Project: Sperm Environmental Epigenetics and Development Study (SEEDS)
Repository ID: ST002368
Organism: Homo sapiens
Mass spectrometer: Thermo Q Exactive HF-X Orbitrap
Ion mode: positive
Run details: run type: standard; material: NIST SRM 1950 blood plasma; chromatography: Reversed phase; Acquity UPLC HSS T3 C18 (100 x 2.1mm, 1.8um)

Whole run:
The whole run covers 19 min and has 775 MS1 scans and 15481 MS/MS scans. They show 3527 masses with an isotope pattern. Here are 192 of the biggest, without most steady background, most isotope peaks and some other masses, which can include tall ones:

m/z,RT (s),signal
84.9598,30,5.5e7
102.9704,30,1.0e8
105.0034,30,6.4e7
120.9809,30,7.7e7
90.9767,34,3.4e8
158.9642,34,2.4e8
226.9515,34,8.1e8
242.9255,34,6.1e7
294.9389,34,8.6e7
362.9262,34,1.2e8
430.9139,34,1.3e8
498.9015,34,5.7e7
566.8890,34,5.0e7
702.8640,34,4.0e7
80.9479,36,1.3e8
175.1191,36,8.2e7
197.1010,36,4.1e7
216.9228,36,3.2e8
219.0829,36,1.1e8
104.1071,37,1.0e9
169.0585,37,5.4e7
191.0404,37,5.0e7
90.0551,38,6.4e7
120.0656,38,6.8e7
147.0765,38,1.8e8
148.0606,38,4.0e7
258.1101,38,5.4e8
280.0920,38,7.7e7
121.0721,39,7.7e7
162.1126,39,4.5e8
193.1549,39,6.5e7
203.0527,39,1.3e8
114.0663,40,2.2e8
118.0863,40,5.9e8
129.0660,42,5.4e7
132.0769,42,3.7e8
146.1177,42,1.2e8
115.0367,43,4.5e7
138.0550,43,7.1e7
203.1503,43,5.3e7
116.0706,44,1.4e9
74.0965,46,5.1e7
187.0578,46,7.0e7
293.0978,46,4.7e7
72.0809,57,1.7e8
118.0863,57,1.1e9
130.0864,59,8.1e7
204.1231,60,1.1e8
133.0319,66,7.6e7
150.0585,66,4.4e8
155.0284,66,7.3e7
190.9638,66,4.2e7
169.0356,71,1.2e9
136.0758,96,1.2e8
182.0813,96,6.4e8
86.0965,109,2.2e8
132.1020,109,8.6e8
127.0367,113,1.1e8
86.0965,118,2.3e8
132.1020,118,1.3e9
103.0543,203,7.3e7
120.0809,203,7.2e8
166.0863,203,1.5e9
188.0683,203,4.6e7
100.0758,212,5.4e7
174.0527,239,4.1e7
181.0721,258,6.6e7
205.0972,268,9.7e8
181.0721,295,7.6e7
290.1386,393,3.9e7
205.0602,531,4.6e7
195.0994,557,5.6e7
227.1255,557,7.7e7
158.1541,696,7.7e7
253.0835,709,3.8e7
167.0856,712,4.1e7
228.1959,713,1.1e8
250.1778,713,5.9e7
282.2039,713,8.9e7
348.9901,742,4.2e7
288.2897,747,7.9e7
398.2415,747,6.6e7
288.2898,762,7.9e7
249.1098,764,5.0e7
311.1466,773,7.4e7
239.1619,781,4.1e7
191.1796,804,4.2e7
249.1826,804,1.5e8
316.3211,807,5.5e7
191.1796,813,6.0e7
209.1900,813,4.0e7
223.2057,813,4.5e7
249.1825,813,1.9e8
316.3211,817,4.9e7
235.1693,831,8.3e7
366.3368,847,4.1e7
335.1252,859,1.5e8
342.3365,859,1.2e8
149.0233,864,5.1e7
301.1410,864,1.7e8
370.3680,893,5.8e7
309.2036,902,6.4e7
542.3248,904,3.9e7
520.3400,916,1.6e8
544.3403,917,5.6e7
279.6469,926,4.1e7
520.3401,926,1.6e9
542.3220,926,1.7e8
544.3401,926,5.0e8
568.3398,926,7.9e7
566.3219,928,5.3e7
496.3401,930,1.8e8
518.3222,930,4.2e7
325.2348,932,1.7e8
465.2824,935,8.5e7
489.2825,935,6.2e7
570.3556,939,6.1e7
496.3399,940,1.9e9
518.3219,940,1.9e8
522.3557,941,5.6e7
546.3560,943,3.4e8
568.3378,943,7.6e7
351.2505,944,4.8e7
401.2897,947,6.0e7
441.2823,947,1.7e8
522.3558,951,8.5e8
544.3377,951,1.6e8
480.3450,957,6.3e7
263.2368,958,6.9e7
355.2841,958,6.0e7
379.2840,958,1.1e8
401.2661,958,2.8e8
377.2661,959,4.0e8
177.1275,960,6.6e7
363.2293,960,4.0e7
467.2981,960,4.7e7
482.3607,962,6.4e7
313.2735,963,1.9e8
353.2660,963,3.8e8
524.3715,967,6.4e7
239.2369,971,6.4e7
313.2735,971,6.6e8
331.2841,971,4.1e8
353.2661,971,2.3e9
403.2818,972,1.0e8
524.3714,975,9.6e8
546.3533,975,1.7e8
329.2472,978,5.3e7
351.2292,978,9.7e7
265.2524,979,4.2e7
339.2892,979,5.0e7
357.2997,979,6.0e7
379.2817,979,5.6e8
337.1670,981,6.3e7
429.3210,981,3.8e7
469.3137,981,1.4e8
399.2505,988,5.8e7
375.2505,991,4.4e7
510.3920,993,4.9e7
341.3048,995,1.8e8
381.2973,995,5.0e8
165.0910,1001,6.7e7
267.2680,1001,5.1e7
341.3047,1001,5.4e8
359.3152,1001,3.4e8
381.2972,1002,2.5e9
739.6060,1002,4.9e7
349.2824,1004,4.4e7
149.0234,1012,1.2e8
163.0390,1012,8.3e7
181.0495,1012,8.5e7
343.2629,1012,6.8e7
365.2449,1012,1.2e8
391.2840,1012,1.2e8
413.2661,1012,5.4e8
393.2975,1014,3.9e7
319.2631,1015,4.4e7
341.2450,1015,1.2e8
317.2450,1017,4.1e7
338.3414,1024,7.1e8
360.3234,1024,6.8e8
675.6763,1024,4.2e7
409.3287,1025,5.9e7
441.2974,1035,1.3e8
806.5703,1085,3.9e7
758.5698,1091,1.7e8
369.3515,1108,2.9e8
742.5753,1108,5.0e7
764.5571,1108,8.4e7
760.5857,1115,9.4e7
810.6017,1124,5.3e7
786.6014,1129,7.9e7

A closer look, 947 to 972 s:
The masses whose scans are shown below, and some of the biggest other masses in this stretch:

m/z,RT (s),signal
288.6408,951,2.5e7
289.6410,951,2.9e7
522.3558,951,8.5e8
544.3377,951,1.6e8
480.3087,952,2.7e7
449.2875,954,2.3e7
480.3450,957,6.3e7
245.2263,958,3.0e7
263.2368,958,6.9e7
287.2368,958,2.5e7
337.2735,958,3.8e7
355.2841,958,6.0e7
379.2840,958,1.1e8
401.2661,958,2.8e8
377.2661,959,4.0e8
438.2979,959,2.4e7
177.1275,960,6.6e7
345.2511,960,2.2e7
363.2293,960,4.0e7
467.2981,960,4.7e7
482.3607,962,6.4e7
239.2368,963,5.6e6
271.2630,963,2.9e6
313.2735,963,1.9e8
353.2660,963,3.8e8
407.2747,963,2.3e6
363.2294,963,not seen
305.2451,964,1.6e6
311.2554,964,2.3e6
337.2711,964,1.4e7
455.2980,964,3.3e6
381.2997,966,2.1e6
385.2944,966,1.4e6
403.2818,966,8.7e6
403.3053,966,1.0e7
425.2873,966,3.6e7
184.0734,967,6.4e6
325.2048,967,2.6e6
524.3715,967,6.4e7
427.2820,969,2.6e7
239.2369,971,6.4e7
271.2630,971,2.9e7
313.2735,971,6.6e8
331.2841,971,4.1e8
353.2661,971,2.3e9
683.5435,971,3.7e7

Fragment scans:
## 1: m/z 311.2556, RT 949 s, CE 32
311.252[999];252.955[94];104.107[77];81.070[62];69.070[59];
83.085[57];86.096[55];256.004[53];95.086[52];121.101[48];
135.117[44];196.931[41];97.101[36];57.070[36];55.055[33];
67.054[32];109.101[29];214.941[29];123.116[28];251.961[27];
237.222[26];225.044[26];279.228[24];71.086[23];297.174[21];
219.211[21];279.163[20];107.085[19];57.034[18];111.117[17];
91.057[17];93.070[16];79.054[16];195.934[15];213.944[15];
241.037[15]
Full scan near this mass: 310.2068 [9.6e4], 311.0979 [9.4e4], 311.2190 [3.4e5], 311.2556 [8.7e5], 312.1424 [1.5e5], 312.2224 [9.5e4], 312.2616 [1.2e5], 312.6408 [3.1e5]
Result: Mass differences fit CH4O to 279.228. Low-mass fragments fit 111.117 C8H15+, 109.101 C8H13+, 107.085 C8H11+, 104.107 C5H14NO+, 95.086 C7H11+, 93.070 C7H9+, 86.096 C5H12N+, 83.085 C6H11+, 81.070 C6H9+, 71.086 C5H11+, 69.070 C5H9+, 67.054 C5H7+, 57.070 C4H9+, 57.034 C3H5O+, 55.055 C4H7+. Often a marker: 104.107 (choline), 86.096 (leucine or isoleucine immonium); isomers are possible.

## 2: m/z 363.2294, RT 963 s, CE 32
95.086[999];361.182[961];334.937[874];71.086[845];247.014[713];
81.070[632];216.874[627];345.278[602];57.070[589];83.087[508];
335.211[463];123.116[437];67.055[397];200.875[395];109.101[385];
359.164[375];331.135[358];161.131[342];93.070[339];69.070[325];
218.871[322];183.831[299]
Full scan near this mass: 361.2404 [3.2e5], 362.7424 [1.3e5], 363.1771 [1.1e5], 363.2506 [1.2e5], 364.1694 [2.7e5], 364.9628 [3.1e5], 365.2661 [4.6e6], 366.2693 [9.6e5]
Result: The ion is C23H32NaO2+. Another ion of the same compound would help confirm this.

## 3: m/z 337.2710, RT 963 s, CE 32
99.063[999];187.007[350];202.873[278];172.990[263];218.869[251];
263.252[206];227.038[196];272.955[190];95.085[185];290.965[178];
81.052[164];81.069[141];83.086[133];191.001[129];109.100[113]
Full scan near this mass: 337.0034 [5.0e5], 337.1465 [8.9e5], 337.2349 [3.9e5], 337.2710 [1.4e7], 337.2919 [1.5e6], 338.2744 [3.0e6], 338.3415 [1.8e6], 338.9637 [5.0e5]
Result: Low-mass fragments fit 95.085 C7H11+, 83.086 C6H11+, 81.069 C6H9+.

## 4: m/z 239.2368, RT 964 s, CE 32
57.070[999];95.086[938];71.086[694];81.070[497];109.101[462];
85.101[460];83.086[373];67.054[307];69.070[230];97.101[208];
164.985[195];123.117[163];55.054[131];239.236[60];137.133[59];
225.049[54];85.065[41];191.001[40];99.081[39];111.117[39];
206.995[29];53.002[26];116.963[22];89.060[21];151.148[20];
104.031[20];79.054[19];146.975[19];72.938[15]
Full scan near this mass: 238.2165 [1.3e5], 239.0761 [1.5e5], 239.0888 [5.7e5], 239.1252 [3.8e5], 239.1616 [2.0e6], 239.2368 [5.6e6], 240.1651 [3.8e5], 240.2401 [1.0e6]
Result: The ion is C16H31O+. Estimated probability 1.00.
Peak assignments:
- 239.236 = precursor
- 137.133 = C10H17+
- 123.117 = C9H15+
- 109.101 = C8H13+
- 97.101 = C7H13+
- 95.086 = C7H11+
- 85.101 = C6H13+
- 85.065 = C5H9O+
- 83.086 = C6H11+
- 81.070 = C6H9+
- 71.086 = C5H11+
- 69.070 = C5H9+
- 67.054 = C5H7+
- 57.070 = C4H9+
- 55.054 = C4H7+

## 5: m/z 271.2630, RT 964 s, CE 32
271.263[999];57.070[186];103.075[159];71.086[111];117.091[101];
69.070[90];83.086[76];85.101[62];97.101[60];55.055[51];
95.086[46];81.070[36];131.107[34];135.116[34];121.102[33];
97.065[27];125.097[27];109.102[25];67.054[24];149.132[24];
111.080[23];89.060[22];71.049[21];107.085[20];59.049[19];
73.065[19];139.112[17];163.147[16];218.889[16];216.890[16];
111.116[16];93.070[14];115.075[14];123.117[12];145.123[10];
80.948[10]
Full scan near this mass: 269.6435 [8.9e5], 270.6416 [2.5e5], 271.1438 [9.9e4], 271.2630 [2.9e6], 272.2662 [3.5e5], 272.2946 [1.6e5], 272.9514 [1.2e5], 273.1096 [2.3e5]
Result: Ion C17H35O2+, likely [M+H]+ of C17H34O2; structure open. Estimated probability 0.99.
Peak assignments:
- 271.263 = precursor
- 149.132 = C11H17+
- 145.123 = C8H17O2+
- 139.112 = C9H15O+
- 135.116 = C10H15+
- 131.107 = C7H15O2+
- 125.097 = C8H13O+
- 123.117 = C9H15+
- 121.102 = C9H13+
- 117.091 = C6H13O2+
- 115.075 = C6H11O2+
- 111.116 = C8H15+
- 111.080 = C7H11O+
- 109.102 = C8H13+
- 107.085 = C8H11+
- 103.075 = C5H11O2+
- 97.101 = C7H13+
- 97.065 = C6H9O+
- 95.086 = C7H11+
- 93.070 = C7H9+
- 85.101 = C6H13+
- 83.086 = C6H11+
- 81.070 = C6H9+
- 73.065 = C4H9O+
- 71.086 = C5H11+
- 71.049 = C4H7O+
- 69.070 = C5H9+
- 67.054 = C5H7+
- 59.049 = C3H7O+
- 57.070 = C4H9+
- 55.055 = C4H7+
Possible structures for C17H34O2 [M+H]+ (probability):
- 0.38 Methyl hexadecanoate, CCCCCCCCCCCCCCCC(=O)OC
- 0.62 other

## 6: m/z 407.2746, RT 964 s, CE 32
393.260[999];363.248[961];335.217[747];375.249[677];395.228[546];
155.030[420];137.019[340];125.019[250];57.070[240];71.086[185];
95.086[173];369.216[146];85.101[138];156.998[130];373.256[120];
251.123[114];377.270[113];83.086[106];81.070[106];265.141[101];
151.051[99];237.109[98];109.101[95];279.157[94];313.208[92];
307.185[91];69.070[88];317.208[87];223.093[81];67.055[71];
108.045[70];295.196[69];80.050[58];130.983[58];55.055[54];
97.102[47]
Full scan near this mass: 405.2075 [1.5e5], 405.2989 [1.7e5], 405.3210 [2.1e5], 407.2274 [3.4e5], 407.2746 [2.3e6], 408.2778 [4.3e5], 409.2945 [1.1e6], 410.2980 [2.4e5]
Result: Formula candidates: C19H39N2O7+, score 0.19. Mass differences fit CH4O to 375.249. Low-mass fragments fit 109.101 C8H13+, 108.045 C6H6NO+, 95.086 C7H11+, 85.101 C6H13+, 83.086 C6H11+, 81.070 C6H9+, 80.050 C5H6N+, 71.086 C5H11+, 69.070 C5H9+, 67.055 C5H7+, 57.070 C4H9+, 55.055 C4H7+.

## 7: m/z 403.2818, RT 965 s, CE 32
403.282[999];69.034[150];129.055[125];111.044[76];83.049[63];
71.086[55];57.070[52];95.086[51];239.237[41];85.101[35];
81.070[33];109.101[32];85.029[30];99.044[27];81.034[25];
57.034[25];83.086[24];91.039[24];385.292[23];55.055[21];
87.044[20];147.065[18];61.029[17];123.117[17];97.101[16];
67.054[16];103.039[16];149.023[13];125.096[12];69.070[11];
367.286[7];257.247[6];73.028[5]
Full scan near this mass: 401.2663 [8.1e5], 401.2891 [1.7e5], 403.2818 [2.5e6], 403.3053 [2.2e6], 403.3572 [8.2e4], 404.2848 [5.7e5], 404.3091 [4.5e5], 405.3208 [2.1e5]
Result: Best ion formula, uncertain: C23H40NaO4+. Another ion of the same compound would help confirm this. Estimated probability 0.75.
Peak assignments:
- 403.282 = precursor
- 239.237 = C16H31O+
- 147.065 = C6H11O4+
- 129.055 = C6H9O3+
- 125.096 = C8H13O+
- 123.117 = C9H15+
- 111.044 = C6H7O2+
- 109.101 = C8H13+
- 103.039 = C4H7O3+
- 99.044 = C5H7O2+
- 97.101 = C7H13+
- 95.086 = C7H11+
- 91.039 = C3H7O3+
- 87.044 = C4H7O2+
- 85.101 = C6H13+
- 85.029 = C4H5O2+
- 83.086 = C6H11+
- 83.049 = C5H7O+
- 81.070 = C6H9+
- 81.034 = C5H5O+
- 71.086 = C5H11+
- 69.070 = C5H9+
- 69.034 = C4H5O+
- 67.054 = C5H7+
- 61.029 = C2H5O2+
- 57.070 = C4H9+
- 57.034 = C3H5O+
- 55.055 = C4H7+

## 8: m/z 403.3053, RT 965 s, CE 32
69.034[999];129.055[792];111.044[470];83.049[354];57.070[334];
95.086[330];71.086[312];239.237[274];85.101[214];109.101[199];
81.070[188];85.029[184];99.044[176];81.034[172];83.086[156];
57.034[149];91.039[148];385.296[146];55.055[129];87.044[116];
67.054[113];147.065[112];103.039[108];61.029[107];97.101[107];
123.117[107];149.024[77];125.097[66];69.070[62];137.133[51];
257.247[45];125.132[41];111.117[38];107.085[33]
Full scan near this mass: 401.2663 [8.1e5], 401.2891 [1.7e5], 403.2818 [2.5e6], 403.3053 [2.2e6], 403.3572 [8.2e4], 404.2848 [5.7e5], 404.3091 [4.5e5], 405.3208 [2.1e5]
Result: [M+H]+ of C22H42O6; a weak lead is Span 40, CCCCCCCCCCCCCCCC(=O)OCC(O)C1OCC(O)C1O or something close to it. Estimated probability 0.66. The spectrum may be mixed.
Peak assignments:
- 385.296 = C22H41O5+ (H2O lost)
- 239.237 = C16H31O+
- 147.065 = C6H11O4+
- 137.133 = C10H17+
- 129.055 = C6H9O3+
- 125.132 = C9H17+
- 125.097 = C8H13O+
- 123.117 = C9H15+
- 111.044 = C6H7O2+
- 109.101 = C8H13+
- 103.039 = C4H7O3+
- 99.044 = C5H7O2+
- 97.101 = C7H13+
- 95.086 = C7H11+
- 91.039 = C3H7O3+
- 87.044 = C4H7O2+
- 85.101 = C6H13+
- 85.029 = C4H5O2+
- 83.086 = C6H11+
- 83.049 = C5H7O+
- 81.070 = C6H9+
- 81.034 = C5H5O+
- 71.086 = C5H11+
- 69.070 = C5H9+
- 69.034 = C4H5O+
- 67.054 = C5H7+
- 61.029 = C2H5O2+
- 57.070 = C4H9+
- 57.034 = C3H5O+
- 55.055 = C4H7+

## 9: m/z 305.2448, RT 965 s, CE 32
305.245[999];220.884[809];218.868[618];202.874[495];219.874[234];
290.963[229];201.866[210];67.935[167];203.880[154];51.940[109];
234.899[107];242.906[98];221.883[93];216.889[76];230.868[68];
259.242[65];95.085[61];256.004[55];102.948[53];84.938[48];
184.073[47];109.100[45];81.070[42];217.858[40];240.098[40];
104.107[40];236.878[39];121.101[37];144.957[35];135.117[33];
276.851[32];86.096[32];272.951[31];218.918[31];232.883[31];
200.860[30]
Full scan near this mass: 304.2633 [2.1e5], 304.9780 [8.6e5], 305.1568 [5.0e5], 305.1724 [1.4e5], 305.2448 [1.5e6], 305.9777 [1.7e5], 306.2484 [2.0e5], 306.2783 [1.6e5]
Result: The ion is C18H34NaO2+. Another ion of the same compound would help confirm this. Some main peaks are unassigned, so the spectrum may be mixed. The spectrum may be mixed.

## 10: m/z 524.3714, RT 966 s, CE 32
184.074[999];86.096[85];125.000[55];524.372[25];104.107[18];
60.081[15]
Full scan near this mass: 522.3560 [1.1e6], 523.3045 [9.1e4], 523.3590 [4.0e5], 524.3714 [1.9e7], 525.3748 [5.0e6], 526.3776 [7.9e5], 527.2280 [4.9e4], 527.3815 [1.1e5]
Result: The ion is C26H55NO7P+. Estimated probability 1.00.
Peak assignments:
- 524.372 = precursor
- 184.074 = C5H15NO4P+
- 125.000 = C2H6O4P+
- 86.096 = C5H12N+

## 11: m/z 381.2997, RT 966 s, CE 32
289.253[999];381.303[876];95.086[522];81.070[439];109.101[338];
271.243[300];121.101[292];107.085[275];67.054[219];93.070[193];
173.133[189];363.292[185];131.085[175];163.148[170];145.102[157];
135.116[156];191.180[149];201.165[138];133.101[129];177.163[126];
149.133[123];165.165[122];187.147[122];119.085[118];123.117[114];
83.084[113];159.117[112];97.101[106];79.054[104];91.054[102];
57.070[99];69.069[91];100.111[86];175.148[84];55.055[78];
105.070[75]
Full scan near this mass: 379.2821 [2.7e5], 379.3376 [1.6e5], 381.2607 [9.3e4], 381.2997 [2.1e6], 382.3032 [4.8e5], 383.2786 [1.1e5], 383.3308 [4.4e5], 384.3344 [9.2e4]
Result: Formula only (level 4): C23H40O4, [M+H]+.
Peak assignments:
- 381.303 = precursor
- 289.253 = C20H33O+ (C3H8O3 lost)
- 271.243 = C20H31+
- 191.180 = C14H23+
- 175.148 = C13H19+
- 173.133 = C13H17+
- 163.148 = C12H19+
- 159.117 = C12H15+
- 149.133 = C11H17+
- 145.102 = C11H13+
- 135.116 = C10H15+
- 133.101 = C10H13+
- 131.085 = C10H11+
- 123.117 = C9H15+
- 121.101 = C9H13+
- 119.085 = C9H11+
- 109.101 = C8H13+
- 107.085 = C8H11+
- 105.070 = C8H9+
- 97.101 = C7H13+
- 95.086 = C7H11+
- 93.070 = C7H9+
- 91.054 = C7H7+
- 81.070 = C6H9+
- 79.054 = C6H7+
- 69.069 = C5H9+
- 67.054 = C5H7+
- 57.070 = C4H9+
- 55.055 = C4H7+

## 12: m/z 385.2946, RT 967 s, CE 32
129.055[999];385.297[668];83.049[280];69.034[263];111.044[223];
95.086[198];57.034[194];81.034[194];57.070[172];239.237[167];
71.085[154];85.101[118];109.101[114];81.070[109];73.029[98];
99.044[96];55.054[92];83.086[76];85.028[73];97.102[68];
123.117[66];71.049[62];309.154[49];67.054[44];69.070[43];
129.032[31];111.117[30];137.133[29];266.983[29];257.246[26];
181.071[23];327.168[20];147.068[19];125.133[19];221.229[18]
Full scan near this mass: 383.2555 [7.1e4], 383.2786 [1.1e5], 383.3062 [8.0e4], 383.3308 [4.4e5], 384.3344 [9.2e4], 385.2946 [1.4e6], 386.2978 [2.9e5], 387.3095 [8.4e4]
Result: Appears at about the same time as scan 8, and together they fit one molecule, C22H42O6, as [M+H]+ there and [M+H-H2O]+ here. That would make the ion C22H41O5+.
Peak assignments:
- 385.297 = precursor
- 239.237 = C16H31O+
- 129.055 = C6H9O3+
- 123.117 = C9H15+
- 111.044 = C6H7O2+
- 109.101 = C8H13+
- 99.044 = C5H7O2+
- 97.102 = C7H13+
- 95.086 = C7H11+
- 85.101 = C6H13+
- 85.028 = C4H5O2+
- 83.086 = C6H11+
- 83.049 = C5H7O+
- 81.070 = C6H9+
- 81.034 = C5H5O+
- 73.029 = C3H5O2+
- 71.085 = C5H11+
- 71.049 = C4H7O+
- 69.070 = C5H9+
- 69.034 = C4H5O+
- 67.054 = C5H7+
- 57.070 = C4H9+
- 57.034 = C3H5O+
- 55.054 = C4H7+

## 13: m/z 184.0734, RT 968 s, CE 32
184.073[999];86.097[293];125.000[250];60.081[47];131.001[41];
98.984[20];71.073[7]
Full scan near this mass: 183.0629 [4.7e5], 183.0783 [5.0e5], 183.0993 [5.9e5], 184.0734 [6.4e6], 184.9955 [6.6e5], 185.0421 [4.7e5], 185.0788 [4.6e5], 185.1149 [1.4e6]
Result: The ion is C5H15NO4P+. May be an in-source fragment. Estimated probability 1.00.
Peak assignments:
- 184.073 = precursor
- 125.000 = C2H6O4P+ (C3H9N lost)
- 98.984 = H4O4P+ (C5H11N lost)
- 86.097 = C5H12N+ (H3PO4 lost)
- 60.081 = C3H10N+

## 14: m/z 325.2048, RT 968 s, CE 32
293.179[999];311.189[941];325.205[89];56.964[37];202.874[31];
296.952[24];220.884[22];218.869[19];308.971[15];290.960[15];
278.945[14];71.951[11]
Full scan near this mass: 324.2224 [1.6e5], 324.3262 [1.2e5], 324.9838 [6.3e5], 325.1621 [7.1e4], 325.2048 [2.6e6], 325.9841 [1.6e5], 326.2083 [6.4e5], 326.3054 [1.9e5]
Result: Formula candidates: C15H33O5S+, score 0.65. Top candidate: [M+H]+ of C15H32O5S. Assuming C15H33O5S+: peaks explained: 311.189 C14H31O5S+, 293.179 C14H29O4S+. Mass differences fit CH4O to 293.179.

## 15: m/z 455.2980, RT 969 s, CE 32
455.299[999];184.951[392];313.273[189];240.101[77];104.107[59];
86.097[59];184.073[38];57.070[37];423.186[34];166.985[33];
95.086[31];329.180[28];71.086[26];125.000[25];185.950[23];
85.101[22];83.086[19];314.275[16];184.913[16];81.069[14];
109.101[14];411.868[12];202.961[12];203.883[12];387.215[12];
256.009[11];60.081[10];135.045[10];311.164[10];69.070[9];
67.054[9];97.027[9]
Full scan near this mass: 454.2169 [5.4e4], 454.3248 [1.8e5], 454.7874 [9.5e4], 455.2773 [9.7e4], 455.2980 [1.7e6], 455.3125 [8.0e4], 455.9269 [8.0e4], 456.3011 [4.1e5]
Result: Low-mass fragments fit 104.107 C5H14NO+, 95.086 C7H11+, 86.097 C5H12N+, 85.101 C6H13+, 71.086 C5H11+, 57.070 C4H9+. Often a marker: 104.107 (choline); isomers are possible.

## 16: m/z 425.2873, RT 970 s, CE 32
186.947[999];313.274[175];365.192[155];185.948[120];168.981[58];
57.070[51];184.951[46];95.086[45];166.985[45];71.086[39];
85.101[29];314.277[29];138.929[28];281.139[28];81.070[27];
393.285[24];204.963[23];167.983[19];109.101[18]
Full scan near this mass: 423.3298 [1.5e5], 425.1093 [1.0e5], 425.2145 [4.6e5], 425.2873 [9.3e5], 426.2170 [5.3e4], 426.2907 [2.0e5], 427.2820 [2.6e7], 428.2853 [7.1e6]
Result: Elutes with scan 8, and together they fit one molecule, C22H42O6, as [M+H]+ there and [M+Na]+ here. That would make the ion C22H42NaO6+.

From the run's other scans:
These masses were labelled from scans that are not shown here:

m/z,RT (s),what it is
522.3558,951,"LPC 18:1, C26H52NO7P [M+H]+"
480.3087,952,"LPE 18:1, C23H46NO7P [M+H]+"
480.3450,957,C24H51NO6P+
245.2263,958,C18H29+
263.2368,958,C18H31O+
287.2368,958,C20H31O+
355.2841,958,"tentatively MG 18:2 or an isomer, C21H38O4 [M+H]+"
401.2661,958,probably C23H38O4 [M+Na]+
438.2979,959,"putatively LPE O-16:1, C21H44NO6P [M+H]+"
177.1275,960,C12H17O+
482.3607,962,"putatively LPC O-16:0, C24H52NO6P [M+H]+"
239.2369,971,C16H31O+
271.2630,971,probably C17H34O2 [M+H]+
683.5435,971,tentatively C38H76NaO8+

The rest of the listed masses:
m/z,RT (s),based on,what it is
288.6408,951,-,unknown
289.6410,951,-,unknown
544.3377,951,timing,probably [M+Na]+ of the molecule that gives 522.3558 (LPC 18:1)
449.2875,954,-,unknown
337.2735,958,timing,probably [M+H-H2O]+ of the molecule that gives 355.2841 (tentatively MG 18:2 or an isomer)
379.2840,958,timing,probably [M+H]+ of the molecule that gives 401.2661 (C23H38O4)
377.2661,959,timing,probably [M+Na]+ of the molecule that gives 355.2841 (tentatively MG 18:2 or an isomer)
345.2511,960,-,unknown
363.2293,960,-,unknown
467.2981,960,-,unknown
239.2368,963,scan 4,C16H31O+
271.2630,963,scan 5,probably C17H34O2 [M+H]+
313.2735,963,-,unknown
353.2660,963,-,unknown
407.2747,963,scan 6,unknown
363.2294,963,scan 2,"probably C23H32NaO2+ (not in the survey scan, so doubtful)"
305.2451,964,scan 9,probably C18H34NaO2+ (the spectrum may be mixed)
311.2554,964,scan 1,unknown
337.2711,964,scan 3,unknown
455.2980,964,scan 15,unknown
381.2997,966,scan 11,probably C23H40O4 [M+H]+
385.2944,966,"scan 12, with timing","probably [M+H-H2O]+ of the molecule that gives 403.3053 (tentatively Span 40 or an isomer), usually a lab contaminant"
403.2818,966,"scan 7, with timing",probably [M+Na]+ of the molecule that gives 381.2997 (C23H40O4)
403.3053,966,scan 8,"tentatively Span 40 or an isomer, C22H42O6 [M+H]+ (the spectrum may be mixed), usually a lab contaminant"
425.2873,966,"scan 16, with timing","probably [M+Na]+ of the molecule that gives 403.3053 (tentatively Span 40 or an isomer), usually a lab contaminant"
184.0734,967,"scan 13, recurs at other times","C5H15NO4P+ (perhaps background, or a peak's tail)"
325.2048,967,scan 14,unknown
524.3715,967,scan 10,C26H55NO7P+
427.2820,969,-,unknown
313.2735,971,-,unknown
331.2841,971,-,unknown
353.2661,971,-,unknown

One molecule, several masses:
- At 951 s, 2 masses probably come from one molecule, LPC 18:1 (C26H52NO7P): 522.3558 [M+H]+ and 544.3377 [M+Na]+.
- At 958 s, 3 masses probably come from one molecule, tentatively MG 18:2 or an isomer (C21H38O4): 355.2841 [M+H]+, 377.2661 [M+Na]+ and 337.2735 [M+H-H2O]+.
- At 958 s, 2 masses probably come from one molecule, C23H38O4: 401.2661 [M+Na]+ and 379.2840 [M+H]+.
- At 966 s, 3 masses probably come from one molecule, tentatively Span 40 or an isomer (C22H42O6), usually a lab contaminant: 403.3053 [M+H]+, 425.2873 [M+Na]+ and 385.2944 [M+H-H2O]+.
- At 966 s, 2 masses probably come from one molecule, C23H40O4: 381.2997 [M+H]+ and 403.2818 [M+Na]+.